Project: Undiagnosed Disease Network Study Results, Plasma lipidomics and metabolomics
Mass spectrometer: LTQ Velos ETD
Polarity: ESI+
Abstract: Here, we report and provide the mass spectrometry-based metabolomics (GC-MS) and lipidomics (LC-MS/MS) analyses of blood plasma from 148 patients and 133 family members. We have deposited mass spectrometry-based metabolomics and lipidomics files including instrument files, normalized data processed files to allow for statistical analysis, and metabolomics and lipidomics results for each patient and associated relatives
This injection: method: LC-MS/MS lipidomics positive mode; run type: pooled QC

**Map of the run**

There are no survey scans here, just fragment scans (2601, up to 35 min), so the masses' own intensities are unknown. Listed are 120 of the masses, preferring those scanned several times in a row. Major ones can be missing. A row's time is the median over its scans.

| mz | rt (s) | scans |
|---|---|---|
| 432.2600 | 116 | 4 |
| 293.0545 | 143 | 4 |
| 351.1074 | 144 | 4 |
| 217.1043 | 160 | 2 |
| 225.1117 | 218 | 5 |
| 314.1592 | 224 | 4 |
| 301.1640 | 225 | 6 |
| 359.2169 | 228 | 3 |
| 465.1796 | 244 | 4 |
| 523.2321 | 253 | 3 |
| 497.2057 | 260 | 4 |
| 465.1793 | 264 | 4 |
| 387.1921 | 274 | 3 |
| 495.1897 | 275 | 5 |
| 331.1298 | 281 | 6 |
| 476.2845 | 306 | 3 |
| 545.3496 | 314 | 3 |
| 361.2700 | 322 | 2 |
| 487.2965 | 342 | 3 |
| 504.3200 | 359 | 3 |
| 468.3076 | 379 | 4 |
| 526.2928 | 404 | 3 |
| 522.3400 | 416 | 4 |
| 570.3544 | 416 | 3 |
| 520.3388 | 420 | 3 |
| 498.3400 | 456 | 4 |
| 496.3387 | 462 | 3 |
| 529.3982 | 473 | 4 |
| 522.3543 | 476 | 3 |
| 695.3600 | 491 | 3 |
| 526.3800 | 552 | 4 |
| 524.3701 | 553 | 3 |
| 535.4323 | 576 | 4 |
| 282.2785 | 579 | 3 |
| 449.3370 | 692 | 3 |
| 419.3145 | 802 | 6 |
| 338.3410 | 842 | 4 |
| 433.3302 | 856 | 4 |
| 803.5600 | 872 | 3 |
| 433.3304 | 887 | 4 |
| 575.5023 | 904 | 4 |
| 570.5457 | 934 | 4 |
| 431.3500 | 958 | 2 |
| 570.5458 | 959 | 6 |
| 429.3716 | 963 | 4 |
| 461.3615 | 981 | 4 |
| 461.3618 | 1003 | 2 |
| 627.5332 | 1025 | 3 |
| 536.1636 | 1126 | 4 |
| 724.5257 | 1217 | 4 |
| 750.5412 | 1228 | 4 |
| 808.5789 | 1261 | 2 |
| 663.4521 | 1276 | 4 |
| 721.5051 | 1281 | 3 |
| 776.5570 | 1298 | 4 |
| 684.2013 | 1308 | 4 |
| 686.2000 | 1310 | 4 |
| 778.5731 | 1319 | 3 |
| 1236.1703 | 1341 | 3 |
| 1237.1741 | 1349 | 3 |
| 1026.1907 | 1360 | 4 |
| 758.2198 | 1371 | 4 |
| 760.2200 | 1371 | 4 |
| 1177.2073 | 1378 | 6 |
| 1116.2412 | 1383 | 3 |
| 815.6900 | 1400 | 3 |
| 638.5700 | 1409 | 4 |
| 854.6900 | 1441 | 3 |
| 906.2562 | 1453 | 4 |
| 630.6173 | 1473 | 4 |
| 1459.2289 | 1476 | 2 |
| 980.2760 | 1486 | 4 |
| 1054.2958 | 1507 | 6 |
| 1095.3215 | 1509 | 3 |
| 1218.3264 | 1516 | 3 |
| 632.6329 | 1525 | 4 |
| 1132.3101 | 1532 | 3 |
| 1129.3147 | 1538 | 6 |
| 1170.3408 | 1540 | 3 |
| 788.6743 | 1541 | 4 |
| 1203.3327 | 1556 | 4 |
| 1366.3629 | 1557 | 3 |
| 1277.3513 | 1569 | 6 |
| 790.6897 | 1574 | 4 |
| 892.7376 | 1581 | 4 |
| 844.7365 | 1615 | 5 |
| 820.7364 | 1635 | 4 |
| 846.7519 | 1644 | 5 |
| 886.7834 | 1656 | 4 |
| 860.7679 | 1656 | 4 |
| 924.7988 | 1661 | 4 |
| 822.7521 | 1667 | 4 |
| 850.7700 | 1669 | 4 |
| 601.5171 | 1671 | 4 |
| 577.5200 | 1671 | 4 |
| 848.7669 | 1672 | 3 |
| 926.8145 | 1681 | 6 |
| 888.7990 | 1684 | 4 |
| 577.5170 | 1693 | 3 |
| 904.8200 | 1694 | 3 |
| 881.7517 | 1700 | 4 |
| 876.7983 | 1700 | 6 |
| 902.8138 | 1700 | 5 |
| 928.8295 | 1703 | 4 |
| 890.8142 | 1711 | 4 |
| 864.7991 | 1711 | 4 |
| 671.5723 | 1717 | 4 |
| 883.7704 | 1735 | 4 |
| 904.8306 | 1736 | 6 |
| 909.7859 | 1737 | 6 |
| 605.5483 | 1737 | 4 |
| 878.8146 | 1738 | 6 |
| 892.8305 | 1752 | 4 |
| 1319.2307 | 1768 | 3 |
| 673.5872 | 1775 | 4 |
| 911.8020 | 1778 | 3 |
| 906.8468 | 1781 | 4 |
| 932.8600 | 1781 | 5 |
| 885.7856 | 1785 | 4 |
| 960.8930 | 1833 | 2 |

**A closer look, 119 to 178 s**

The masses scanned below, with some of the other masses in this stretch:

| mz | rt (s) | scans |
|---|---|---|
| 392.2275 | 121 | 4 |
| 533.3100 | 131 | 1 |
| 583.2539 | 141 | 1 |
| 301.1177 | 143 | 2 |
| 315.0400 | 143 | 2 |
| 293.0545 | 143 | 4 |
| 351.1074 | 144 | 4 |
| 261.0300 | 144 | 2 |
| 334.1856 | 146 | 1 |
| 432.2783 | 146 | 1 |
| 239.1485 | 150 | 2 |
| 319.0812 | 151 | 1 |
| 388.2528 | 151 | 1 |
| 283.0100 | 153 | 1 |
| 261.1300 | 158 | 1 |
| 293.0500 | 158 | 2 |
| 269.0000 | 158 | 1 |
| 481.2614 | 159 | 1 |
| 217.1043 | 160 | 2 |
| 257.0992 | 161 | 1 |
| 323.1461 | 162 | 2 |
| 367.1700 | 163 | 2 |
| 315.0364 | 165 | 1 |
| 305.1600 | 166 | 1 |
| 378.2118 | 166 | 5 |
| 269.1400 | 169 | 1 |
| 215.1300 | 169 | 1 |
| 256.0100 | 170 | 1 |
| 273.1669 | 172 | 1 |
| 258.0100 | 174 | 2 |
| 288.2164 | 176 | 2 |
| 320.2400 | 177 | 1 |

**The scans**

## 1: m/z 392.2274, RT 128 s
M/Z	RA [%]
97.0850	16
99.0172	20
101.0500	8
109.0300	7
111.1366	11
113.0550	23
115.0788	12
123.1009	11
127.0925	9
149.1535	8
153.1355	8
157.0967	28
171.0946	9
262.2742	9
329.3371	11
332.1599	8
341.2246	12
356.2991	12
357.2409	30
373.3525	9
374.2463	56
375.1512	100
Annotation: Tentative composition C18H34NO8+. This scan alone may not settle the call. Much of the strong signal is not assigned to this ion.

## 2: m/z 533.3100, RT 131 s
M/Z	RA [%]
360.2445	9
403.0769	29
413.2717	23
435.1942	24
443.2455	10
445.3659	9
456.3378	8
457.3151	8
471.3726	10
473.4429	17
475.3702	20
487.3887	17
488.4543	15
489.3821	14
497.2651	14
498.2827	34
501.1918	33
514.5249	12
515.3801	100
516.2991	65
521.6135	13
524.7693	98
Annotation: Tentative composition C28H46NaO8+. This scan alone may not settle the call. Much of the strong signal is not assigned to this ion.

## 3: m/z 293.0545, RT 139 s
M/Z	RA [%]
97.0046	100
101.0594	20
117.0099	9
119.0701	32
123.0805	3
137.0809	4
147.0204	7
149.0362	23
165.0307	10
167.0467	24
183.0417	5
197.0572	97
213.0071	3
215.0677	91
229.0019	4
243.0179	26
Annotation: Likely inorganic or metal-containing ion. This scan alone may not settle the call.

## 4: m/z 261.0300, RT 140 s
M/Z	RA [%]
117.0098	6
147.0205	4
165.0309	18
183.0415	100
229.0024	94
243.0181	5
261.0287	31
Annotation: Likely metal adduct ion.

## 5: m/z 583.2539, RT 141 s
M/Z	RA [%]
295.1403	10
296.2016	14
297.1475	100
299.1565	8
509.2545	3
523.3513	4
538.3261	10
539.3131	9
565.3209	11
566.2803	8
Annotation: Tentative composition C33H35N4O6+. This scan alone may not settle the call.
Assigned peaks:
- m/z 295.1403 C13H19N4O4+
- m/z 296.2016 C20H26NO+
- m/z 297.1475 C19H21O3+

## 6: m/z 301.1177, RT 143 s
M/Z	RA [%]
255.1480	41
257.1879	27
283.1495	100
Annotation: Ion formula C16H17N2O4+; adduct and structure open. This scan alone may not settle the call. Much of the strong signal is not assigned to this ion.

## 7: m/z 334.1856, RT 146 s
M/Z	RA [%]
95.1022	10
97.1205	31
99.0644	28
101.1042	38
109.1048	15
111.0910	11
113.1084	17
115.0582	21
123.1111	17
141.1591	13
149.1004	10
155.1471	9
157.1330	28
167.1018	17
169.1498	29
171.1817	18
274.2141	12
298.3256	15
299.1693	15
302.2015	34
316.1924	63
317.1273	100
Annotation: Ion formula C15H28NO7+; adduct and structure open. This scan alone may not settle the call. Much of the strong signal is not assigned to this ion.

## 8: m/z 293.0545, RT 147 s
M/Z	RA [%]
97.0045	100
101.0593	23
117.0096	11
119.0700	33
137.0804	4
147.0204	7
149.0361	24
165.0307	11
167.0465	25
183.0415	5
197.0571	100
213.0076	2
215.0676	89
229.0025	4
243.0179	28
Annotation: Likely inorganic or metal-containing ion. This scan alone may not settle the call.

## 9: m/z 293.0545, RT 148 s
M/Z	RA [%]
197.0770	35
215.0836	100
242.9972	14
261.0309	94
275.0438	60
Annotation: Likely inorganic or metal-containing ion. This scan alone may not settle the call.

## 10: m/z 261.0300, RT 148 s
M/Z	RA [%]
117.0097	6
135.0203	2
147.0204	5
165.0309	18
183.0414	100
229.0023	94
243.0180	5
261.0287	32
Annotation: Likely metal adduct ion.

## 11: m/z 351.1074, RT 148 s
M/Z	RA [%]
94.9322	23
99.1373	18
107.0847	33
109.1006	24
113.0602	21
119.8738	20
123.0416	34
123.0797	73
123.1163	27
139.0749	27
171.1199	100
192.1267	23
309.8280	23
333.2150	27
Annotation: By mass alone: 123.1163 C9H15+, 113.0602 C6H9O2+, 109.1006 C8H13+, 107.0847 C8H11+.

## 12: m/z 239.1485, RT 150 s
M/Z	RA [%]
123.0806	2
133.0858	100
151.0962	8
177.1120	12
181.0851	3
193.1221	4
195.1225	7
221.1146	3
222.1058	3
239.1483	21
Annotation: Likely pentaethylene glycol, OCCOCCOCCOCCOCCO (C10H22O6, [M+H]+). Likely class: Organooxygen compounds.
Candidates for C10H22O6 [M+H]+, with the chance of each:
- 0.89 pentaethylene glycol, OCCOCCOCCOCCOCCO
- 0.11 none of these
Assigned peaks:
- m/z 133.0858 C6H13O3+ from *CCOCCOCCO
- m/z 151.0962 C6H15O4+ from *OCCOCCOCCO
- m/z 177.1120 C8H17O4+ from *CCOCCOCCOCCO
- m/z 195.1225 C8H19O5+ loss of C2H4O
- m/z 239.1483 C10H23O6+ (precursor)

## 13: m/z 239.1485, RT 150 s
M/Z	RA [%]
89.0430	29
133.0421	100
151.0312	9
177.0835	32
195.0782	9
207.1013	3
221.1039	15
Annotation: Ion formula C10H23O6+; adduct and structure open. This scan alone may not settle the call. Much of the strong signal is not assigned to this ion.

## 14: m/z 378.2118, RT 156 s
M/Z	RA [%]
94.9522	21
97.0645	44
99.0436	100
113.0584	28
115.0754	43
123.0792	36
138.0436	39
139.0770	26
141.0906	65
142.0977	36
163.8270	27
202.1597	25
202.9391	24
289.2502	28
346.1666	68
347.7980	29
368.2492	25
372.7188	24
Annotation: Tentative composition C17H32NO8+. This ion alone may not settle the call.

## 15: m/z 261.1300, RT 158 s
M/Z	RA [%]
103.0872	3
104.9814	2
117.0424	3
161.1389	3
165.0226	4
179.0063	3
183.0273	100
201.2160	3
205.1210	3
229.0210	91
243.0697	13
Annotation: Ion formula C10H22NaO6+; adduct and structure open. This ion alone may not settle the call. Much of the strong signal is not assigned to this ion.

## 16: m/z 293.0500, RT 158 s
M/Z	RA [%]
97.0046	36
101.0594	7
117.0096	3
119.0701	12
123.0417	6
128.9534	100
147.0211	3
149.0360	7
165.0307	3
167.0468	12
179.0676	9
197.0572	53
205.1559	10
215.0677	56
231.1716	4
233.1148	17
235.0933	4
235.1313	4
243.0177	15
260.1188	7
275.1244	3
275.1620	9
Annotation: By mass alone: 119.0701 C5H11O3+, 101.0594 C5H9O2+.

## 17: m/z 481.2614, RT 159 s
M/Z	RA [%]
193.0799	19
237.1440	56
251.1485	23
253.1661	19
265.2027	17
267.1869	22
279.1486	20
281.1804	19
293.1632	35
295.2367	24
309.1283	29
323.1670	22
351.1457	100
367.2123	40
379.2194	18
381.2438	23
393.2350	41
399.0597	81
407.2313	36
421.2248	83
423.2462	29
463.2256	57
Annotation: Tentative composition C20H42NaO11+. This ion alone may not settle the call.

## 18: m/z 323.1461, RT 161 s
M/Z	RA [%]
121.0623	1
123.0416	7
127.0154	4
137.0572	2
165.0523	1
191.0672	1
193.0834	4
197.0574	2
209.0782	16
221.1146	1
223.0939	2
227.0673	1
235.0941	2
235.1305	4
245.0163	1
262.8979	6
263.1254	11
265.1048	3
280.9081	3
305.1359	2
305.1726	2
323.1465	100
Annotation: Likely formula C15H24O6 ([M+Na]+, ion C15H24NaO6+).
Assigned peaks:
- m/z 121.0623 C6H10NaO+
- m/z 123.0416 C5H8NaO2+
- m/z 137.0572 C6H10NaO2+ loss of C9H14O4
- m/z 165.0523 C7H10NaO3+ loss of C8H14O3
- m/z 191.0672 C9H12NaO3+ loss of C6H12O3
- m/z 193.0834 C9H14NaO3+ loss of C6H10O3
- m/z 209.0782 C9H14NaO4+ loss of C6H10O2
- m/z 221.1146 C11H18NaO3+ loss of C4H6O3
- m/z 223.0939 C10H16NaO4+ loss of C5H8O2
- m/z 235.0941 C11H16NaO4+ loss of C4H8O2
- m/z 235.1305 C12H20NaO3+ loss of C3H4O3
- m/z 263.1254 C13H20NaO4+ loss of C2H4O2
- m/z 265.1048 C12H18NaO5+ loss of C3H6O
- m/z 305.1359 C15H22NaO5+ loss of H2O
- m/z 323.1465 C15H24NaO6+ (precursor)

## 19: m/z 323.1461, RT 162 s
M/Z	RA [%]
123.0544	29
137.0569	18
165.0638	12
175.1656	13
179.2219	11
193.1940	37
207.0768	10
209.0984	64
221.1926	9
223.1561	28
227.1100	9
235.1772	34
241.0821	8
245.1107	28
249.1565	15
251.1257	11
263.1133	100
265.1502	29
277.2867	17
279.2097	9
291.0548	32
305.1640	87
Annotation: Tentative composition C15H24NaO6+. This scan alone may not settle the call. Much of the strong signal is not assigned to this ion.

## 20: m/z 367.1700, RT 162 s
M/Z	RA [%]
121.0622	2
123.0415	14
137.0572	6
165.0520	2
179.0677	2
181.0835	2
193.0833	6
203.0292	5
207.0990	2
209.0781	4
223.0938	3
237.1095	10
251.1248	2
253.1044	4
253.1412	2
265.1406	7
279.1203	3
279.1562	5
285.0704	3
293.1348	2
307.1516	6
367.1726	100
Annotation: Likely formula C17H28O7 ([M+Na]+, ion C17H28NaO7+).
Assigned peaks:
- m/z 121.0622 C6H10NaO+
- m/z 123.0415 C5H8NaO2+
- m/z 137.0572 C6H10NaO2+
- m/z 165.0520 C7H10NaO3+
- m/z 179.0677 C8H12NaO3+ loss of C9H16O4
- m/z 181.0835 C8H14NaO3+ loss of C9H14O4
- m/z 193.0833 C9H14NaO3+ loss of C8H14O4
- m/z 207.0990 C10H16NaO3+ loss of C7H12O4
- m/z 209.0781 C9H14NaO4+ loss of C8H14O3
- m/z 223.0938 C10H16NaO4+ loss of C7H12O3
- m/z 237.1095 C11H18NaO4+ loss of C6H10O3
- m/z 251.1248 C12H20NaO4+ loss of C5H8O3
- m/z 253.1044 C11H18NaO5+ loss of C6H10O2
- m/z 253.1412 C12H22NaO4+ loss of C5H6O3
- m/z 265.1406 C13H22NaO4+ loss of C4H6O3
- m/z 279.1203 C13H20NaO5+ loss of C4H8O2
- m/z 279.1562 C14H24NaO4+ loss of C3H4O3
- m/z 293.1348 C14H22NaO5+ loss of C3H6O2
- m/z 307.1516 C15H24NaO5+ loss of C2H4O2
- m/z 367.1726 C17H28NaO7+ (precursor)

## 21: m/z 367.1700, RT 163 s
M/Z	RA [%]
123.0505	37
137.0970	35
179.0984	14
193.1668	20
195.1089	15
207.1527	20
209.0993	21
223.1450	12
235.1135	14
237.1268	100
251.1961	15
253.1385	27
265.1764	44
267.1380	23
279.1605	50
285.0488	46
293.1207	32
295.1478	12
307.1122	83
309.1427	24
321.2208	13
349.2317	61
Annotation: Tentative composition C17H28NaO7+. This scan alone may not settle the call.

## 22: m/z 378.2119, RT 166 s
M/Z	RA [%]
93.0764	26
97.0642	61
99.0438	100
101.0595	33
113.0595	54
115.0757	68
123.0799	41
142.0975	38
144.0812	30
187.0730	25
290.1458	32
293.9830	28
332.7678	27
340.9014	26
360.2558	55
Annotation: By mass alone: 144.0812 C10H10N+, 142.0975 C6H12N3O+, 115.0757 C6H11O2+, 113.0595 C6H9O2+, 101.0595 C5H9O2+, 99.0438 C5H7O2+. Candidate ion formulas, none certain: C18H28N5O4+, score 0.12.

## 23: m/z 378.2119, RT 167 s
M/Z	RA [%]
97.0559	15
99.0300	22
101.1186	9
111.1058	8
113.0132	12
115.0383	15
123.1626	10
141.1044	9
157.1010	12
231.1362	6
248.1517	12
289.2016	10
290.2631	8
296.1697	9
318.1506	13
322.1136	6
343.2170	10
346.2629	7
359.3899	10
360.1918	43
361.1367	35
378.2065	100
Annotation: By mass alone: 157.1010 C12H13+, 115.0383 C5H7O3+.

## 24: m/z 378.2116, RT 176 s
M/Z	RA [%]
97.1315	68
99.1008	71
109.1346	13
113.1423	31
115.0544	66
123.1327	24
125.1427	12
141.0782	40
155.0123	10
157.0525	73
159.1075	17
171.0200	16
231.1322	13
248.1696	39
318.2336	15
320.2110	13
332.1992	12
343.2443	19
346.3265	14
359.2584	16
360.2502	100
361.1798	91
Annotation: Tentative composition C17H32NO8+. This scan alone may not settle the call.

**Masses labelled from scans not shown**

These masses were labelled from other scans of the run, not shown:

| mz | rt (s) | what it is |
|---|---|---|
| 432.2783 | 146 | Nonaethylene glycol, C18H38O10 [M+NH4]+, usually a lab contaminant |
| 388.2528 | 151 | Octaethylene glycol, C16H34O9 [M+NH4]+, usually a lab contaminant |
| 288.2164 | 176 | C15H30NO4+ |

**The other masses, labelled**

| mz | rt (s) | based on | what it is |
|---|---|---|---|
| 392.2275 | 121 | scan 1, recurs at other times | tentatively C18H34NO8+ (the spectrum may be mixed) (perhaps background, or a peak's tail) |
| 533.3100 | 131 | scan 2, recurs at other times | tentatively C28H46NaO8+ (the spectrum may be mixed) (perhaps background, or a peak's tail) |
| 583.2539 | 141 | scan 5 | tentatively C33H35N4O6+ |
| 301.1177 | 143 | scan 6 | probably C16H17N2O4+ (the spectrum may be mixed) |
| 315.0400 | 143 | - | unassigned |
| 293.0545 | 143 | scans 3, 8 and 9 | probably an inorganic or metal-containing ion |
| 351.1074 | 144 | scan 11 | unassigned |
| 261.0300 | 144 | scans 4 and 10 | probably a metal adduct ion |
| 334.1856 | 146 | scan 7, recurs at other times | probably C15H28NO7+ (the spectrum may be mixed) (perhaps background, or a peak's tail) |
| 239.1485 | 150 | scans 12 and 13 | likely pentaethylene glycol, C10H22O6 [M+H]+, usually a lab contaminant |
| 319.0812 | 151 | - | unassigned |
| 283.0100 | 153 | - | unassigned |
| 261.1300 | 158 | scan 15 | probably C10H22NaO6+ (the spectrum may be mixed) |
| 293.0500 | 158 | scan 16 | unassigned |
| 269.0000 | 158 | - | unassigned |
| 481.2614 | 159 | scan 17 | tentatively C20H42NaO11+ |
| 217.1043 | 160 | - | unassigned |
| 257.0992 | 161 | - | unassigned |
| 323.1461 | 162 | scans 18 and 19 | probably C15H24O6 [M+Na]+ |
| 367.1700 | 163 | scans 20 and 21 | probably C17H28O7 [M+Na]+ |
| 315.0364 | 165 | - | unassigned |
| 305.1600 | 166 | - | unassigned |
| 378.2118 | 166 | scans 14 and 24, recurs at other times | tentatively C17H32NO8+ (perhaps background, or a peak's tail) |
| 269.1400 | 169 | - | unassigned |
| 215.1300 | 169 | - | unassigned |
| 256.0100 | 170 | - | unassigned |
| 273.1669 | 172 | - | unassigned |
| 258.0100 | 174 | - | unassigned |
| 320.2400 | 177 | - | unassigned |